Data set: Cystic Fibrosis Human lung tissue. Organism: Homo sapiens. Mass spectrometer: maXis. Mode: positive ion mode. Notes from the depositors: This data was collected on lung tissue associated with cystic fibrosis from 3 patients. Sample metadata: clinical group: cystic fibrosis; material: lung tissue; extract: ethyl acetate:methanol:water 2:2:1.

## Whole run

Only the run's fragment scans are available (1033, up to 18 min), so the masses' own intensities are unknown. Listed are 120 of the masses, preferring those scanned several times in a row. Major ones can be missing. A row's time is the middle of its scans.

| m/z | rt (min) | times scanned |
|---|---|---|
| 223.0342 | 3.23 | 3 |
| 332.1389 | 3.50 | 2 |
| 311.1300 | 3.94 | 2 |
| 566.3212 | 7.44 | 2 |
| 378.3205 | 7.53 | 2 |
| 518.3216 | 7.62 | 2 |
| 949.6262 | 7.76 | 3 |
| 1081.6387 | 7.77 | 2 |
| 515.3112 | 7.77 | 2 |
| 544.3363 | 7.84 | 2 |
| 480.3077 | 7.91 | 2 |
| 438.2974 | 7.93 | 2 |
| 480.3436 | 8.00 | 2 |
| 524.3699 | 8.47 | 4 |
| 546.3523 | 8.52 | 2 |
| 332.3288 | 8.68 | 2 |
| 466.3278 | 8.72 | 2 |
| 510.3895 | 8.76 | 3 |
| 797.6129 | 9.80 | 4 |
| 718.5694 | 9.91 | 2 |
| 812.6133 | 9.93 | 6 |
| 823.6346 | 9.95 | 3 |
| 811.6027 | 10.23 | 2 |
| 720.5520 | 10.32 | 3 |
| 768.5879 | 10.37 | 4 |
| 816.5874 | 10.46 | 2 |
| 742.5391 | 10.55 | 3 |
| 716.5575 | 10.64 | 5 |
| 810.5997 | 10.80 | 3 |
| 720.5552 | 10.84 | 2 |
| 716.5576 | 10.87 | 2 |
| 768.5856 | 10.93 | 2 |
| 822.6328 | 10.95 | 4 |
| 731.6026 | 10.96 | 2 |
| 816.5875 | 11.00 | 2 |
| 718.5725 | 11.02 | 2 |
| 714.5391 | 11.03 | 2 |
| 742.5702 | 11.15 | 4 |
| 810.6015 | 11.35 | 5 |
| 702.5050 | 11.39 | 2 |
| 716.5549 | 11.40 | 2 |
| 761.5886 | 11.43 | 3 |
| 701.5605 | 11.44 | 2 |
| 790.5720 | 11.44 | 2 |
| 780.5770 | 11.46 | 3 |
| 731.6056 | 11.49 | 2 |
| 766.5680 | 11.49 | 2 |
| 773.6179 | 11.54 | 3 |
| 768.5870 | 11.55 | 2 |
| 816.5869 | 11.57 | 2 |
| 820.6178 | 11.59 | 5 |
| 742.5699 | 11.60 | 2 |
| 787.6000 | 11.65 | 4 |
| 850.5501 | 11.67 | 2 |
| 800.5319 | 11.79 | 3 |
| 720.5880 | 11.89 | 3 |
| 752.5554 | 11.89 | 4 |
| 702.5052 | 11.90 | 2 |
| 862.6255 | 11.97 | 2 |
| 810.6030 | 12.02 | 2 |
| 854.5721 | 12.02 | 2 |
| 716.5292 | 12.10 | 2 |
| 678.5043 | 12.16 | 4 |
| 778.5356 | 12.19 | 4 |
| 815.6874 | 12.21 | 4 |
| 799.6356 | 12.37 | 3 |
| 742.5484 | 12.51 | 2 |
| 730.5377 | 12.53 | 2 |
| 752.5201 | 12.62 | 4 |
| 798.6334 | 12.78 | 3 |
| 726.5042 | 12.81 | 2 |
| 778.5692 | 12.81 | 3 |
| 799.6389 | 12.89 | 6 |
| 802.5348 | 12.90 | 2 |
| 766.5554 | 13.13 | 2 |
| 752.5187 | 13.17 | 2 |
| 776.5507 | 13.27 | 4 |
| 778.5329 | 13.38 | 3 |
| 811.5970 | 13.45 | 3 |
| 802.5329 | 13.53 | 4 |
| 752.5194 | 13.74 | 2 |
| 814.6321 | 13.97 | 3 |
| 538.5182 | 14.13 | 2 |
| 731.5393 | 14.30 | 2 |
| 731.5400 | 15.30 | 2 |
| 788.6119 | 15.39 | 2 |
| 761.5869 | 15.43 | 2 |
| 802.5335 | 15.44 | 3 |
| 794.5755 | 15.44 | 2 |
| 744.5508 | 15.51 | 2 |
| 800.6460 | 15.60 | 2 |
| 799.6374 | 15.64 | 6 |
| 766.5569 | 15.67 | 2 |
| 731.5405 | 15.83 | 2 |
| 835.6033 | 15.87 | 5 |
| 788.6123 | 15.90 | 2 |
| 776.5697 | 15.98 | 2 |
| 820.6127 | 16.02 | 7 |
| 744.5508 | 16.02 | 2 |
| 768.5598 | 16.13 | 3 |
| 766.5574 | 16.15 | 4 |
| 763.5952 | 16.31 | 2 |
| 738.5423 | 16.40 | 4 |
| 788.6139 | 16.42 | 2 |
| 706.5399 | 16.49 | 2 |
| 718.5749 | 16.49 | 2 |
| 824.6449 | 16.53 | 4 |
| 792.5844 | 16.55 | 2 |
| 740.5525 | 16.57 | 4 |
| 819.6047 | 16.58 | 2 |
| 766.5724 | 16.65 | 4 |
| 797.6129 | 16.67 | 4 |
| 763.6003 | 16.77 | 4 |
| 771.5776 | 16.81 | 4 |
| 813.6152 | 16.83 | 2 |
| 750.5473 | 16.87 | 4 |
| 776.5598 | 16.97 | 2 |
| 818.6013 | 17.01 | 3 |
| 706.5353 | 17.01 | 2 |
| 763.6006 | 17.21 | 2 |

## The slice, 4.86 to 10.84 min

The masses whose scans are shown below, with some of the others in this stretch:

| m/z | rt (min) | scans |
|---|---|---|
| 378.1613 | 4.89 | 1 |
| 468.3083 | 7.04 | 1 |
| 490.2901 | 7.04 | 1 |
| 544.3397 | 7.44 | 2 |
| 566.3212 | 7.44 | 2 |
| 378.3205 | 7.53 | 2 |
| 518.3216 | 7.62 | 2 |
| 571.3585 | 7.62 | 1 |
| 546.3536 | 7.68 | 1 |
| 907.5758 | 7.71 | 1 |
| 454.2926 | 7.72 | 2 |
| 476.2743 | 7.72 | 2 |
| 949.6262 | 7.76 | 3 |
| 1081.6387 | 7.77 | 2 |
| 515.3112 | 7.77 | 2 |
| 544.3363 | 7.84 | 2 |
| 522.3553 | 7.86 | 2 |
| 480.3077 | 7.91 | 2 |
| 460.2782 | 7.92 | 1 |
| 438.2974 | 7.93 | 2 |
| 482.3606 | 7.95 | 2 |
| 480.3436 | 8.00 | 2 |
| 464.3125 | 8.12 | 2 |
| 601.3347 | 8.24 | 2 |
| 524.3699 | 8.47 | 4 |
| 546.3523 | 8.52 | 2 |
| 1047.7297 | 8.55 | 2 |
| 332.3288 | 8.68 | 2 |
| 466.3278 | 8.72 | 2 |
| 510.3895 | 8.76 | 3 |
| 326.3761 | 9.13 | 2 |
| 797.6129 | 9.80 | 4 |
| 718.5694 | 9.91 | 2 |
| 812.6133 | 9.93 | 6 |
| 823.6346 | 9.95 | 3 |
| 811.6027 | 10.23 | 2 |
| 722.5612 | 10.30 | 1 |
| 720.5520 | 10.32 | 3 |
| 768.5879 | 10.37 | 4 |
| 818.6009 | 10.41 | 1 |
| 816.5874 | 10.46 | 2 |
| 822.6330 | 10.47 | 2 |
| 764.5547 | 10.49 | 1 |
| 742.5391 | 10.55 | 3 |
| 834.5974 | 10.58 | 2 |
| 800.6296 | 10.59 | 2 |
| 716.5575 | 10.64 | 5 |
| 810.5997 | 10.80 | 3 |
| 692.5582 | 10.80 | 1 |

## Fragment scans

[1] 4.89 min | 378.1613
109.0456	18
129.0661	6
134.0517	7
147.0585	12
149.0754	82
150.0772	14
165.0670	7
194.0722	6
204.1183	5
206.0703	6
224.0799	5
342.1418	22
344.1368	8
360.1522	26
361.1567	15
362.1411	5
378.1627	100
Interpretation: [M+H]+, C21H25ClFNO2, OC(CCCN1CCC(O)(c2ccc(Cl)cc2)CC1)c1ccc(F)cc1, Reduced haloperidol [level 2].
Assigned peaks:
  109.0456: C7H6F+ fluorobenzyl
  147.0585: C7H12ClO+
  149.0754: C10H10F+
  165.0670: C7H14ClO2+
  204.1183: C13H15FN+
  342.1418: C21H22ClFN+ (2 H2O lost)
  360.1522: C21H24ClFNO+ (H2O lost)
  378.1627: precursor

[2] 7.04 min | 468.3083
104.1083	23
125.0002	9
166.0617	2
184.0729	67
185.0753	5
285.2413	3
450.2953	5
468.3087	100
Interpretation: lysophosphatidylcholine; LPC 14:0; C22H46NO7P; [M+H]+.
Assigned peaks:
  104.1083: C5H14NO+
  285.2413: C17H33O3+
  450.2953: C22H45NO6P+ (H2O lost)
  468.3087: precursor

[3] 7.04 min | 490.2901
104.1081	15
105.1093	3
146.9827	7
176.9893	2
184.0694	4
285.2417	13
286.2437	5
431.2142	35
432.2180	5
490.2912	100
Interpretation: Comes out with scan 2, and together they fit one molecule, C22H46NO7P, as [M+H]+ there and [M+Na]+ here. Tentative: LPC 14:0 (C22H46NO7P, [M+Na]+). (lysophosphatidylcholine).
Assigned peaks:
  104.1081: C5H14NO+
  285.2417: C17H33O3+
  431.2142: C19H37NaO7P+ (C3H9N lost)
  490.2912: precursor

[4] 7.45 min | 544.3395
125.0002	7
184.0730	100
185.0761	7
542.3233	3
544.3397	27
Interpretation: Tentatively the lipid LPC 20:4 (C28H50NO7P, [M+H]+). Confidence 0.53.

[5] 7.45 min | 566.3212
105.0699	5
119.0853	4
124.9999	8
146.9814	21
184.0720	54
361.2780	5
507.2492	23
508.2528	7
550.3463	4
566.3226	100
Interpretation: Comes out with scan 4, and together they fit one molecule, C28H50NO7P, as [M+H]+ there and [M+Na]+ here. The ion is then C28H50NNaO7P+.
Assigned peaks:
  105.0699: C8H9+
  119.0853: C9H11+
  507.2492: C25H41NaO7P+ (C3H9N lost)
  566.3226: precursor

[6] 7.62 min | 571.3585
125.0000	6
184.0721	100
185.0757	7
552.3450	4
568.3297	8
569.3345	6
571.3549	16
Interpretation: Likely the lipid LPC 22:5 or its isomer PC O-22:5 (C30H52NO7P, [M+H]+). What was isolated is the M+1 isotope of that ion. Confidence 0.80.

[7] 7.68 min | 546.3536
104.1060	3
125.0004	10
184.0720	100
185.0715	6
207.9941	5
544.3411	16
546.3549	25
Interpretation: [M+H]+ of LPC 20:3, C28H52NO7P (rule-based lipid annotation). The chain is known only by its carbons and double bonds.

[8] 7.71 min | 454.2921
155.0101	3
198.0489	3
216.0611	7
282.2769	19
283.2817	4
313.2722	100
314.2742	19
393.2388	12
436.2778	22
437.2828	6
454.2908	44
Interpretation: Level 3: LPE 16:0 | C21H44NO7P | [M+H]+.
Assigned peaks:
  216.0611: C5H15NO6P+
  282.2769: C18H36NO+
  313.2722: C19H37O3+
  393.2388: C19H38O6P+ (C2H7NO lost)
  436.2778: C21H43NO6P+ (H2O lost)
  454.2908: precursor

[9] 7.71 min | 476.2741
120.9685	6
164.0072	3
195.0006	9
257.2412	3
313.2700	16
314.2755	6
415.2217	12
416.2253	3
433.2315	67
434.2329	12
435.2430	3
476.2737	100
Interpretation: Comes out with scan 8, and the two masses fit one molecule, C21H44NO7P, as [M+H]+ there and [M+Na]+ here. LPE 16:0, C21H44NO7P, [M+Na]+ (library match). The spectrum gives chain length, not branching or attachment site. Compound class: lysophosphatidylethanolamine.
Assigned peaks:
  120.9685: C2H2O4P+
  164.0072: C2H8NNaO4P+
  415.2217: C19H37NaO6P+ (C2H7NO lost)
  433.2315: C19H39NaO7P+ (C2H5N lost)
  476.2737: precursor

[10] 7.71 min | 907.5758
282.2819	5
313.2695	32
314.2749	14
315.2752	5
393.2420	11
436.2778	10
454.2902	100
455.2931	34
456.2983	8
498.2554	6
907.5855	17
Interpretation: Comes out with scan 8, and the two masses fit one molecule, C21H44NO7P, as [M+H]+ there and [2M+H]+ here. So this ion is probably C42H89N2O14P2+.

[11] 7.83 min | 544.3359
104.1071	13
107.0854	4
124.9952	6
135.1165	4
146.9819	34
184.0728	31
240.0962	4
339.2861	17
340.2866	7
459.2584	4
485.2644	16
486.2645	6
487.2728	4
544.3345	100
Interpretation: Ion formula C26H52NNaO7P+; adduct and structure open. Confidence 0.95. Class: Glycerophospholipids.
Assigned peaks:
  104.1071: C5H14NO+
  107.0854: C8H11+
  135.1165: C10H15+
  485.2644: C23H43NaO7P+ (C3H9N lost)
  544.3345: precursor

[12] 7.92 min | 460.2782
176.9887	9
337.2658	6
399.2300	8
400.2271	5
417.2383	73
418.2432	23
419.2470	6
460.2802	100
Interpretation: Tentatively the lipid LPE O-16:1 (C21H44NO6P, [M+Na]+). Confidence 0.53.
Assigned peaks:
  399.2300: C19H37NaO5P+ (C2H7NO lost)
  417.2383: C19H39NaO6P+ (C2H5N lost)
  460.2802: precursor

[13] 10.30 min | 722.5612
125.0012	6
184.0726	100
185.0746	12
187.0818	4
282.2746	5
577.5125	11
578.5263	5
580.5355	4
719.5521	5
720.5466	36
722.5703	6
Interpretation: Likely the lipid PC 31:0 (C39H78NO8P, [M+H]+). What was isolated is the M+2 isotope of that ion. Confidence 0.77.

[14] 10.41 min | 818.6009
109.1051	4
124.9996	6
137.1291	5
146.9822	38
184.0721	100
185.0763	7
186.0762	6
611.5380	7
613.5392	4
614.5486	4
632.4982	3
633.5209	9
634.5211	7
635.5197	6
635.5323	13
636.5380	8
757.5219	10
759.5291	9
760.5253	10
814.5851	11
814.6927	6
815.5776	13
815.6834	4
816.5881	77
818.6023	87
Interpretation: Ion formula probably C48H85NO7P+. This scan alone may not settle the call.

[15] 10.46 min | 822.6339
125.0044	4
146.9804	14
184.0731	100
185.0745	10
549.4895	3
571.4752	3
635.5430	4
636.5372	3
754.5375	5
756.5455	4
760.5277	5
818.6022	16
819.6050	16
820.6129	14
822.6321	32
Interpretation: C48H89NO7P+; most likely C48H88NO7P as [M+H]+. No structure assigned. Confidence 0.94. Class: Glycerophospholipids.
Assigned peaks:
  635.5430: C36H76O6P+
  822.6321: precursor

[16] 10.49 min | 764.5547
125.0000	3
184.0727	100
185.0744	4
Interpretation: Level 3: PC O-36:6 | C44H78NO7P | [M+H]+. Only the total of carbons and double bonds is known.

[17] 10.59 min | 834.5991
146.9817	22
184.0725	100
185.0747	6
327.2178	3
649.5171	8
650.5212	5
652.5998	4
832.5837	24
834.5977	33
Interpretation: Lipid PC 40:6 (C48H84NO8P, [M+H]+); chains and positions are not fixed. Confidence 0.93.
Assigned peaks:
  650.5212: C39H73NO4P+
  834.5977: precursor

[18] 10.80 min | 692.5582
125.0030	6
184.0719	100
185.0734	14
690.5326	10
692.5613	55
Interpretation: C38H79NO7P+; most likely C38H78NO7P as [M+H]+. No structure assigned. Confidence 0.99. Class: Glycerophospholipids.

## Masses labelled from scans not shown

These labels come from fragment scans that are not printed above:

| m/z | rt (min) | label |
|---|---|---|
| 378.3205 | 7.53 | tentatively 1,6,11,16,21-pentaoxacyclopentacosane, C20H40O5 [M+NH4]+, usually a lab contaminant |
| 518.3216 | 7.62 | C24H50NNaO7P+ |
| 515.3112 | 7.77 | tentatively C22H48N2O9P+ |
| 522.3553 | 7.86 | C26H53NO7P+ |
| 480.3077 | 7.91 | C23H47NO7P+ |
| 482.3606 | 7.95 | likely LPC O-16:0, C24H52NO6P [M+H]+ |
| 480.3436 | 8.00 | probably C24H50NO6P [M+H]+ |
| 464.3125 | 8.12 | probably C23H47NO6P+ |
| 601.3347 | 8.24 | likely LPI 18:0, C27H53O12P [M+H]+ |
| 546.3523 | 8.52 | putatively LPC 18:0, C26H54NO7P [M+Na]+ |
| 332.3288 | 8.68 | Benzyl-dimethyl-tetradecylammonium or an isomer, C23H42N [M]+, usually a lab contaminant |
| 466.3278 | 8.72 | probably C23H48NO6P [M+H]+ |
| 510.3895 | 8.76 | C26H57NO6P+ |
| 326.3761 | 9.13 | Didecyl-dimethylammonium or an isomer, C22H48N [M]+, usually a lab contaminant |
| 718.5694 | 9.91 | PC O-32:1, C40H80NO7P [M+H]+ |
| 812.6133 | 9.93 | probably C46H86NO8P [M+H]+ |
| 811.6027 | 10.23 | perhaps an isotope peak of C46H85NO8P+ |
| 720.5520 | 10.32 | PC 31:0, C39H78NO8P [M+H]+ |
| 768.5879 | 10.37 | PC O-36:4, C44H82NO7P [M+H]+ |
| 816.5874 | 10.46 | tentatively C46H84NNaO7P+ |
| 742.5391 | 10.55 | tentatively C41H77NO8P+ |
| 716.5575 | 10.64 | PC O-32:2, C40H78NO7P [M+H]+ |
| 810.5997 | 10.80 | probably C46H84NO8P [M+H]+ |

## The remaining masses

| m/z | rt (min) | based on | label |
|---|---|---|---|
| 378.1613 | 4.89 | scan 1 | putatively Reduced haloperidol, C21H25ClFNO2 [M+H]+ |
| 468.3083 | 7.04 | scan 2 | LPC 14:0, C22H46NO7P [M+H]+ |
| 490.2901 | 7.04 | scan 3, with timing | probably [M+Na]+ of the molecule that gives 468.3083 (LPC 14:0) |
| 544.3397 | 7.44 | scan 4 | tentatively LPC 20:4, C28H50NO7P [M+H]+ |
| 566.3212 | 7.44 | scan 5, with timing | probably [M+Na]+ of the molecule that gives 544.3397 (tentatively LPC 20:4) |
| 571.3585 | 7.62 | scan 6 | perhaps an isotope peak of C30H53NO7P+ |
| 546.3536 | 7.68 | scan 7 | LPC 20:3, C28H52NO7P [M+H]+ |
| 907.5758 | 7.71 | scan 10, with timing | probably [2M+H]+ of the molecule that gives 454.2926 (LPE 16:0) |
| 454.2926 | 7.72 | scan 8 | LPE 16:0, C21H44NO7P [M+H]+ |
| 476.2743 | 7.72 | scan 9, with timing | probably [M+Na]+ of the molecule that gives 454.2926 (LPE 16:0) |
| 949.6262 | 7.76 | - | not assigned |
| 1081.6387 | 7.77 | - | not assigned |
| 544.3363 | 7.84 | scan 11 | C26H52NNaO7P+ |
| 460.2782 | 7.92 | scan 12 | tentatively LPE O-16:1, C21H44NO6P [M+Na]+ |
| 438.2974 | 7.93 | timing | probably [M+H]+ of the molecule that gives 460.2782 (tentatively LPE O-16:1) |
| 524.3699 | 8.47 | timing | probably [M+H]+ of the molecule that gives 546.3523 (putatively LPC 18:0) |
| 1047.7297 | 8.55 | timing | probably [2M+H]+ of the molecule that gives 546.3523 (putatively LPC 18:0) |
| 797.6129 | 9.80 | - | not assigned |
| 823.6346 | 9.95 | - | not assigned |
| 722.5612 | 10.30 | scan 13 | perhaps an isotope peak of C39H79NO8P+ |
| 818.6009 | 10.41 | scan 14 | tentatively C48H85NO7P+ |
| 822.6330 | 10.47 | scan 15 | probably C48H88NO7P [M+H]+ |
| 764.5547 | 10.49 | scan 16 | PC O-36:6, C44H78NO7P [M+H]+ |
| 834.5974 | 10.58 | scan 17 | PC 40:6, C48H84NO8P [M+H]+ |
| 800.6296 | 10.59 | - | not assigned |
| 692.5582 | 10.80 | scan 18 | probably C38H78NO7P [M+H]+ |

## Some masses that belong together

- At 7.04 min, 2 masses probably come from one molecule, LPC 14:0 (C22H46NO7P): 468.3083 [M+H]+ and 490.2901 [M+Na]+.
- At 7.44 min, 2 masses probably come from one molecule, tentatively LPC 20:4 (C28H50NO7P): 544.3397 [M+H]+ and 566.3212 [M+Na]+.
- At 7.72 min, 3 masses probably come from one molecule, LPE 16:0 (C21H44NO7P): 454.2926 [M+H]+, 476.2743 [M+Na]+ and 907.5758 [2M+H]+.
- At 7.92 min, 2 masses probably come from one molecule, tentatively LPE O-16:1 (C21H44NO6P): 460.2782 [M+Na]+ and 438.2974 [M+H]+.
- At 8.52 min, 3 masses probably come from one molecule, putatively LPC 18:0 (C26H54NO7P): 546.3523 [M+Na]+, 524.3699 [M+H]+ and 1047.7297 [2M+H]+.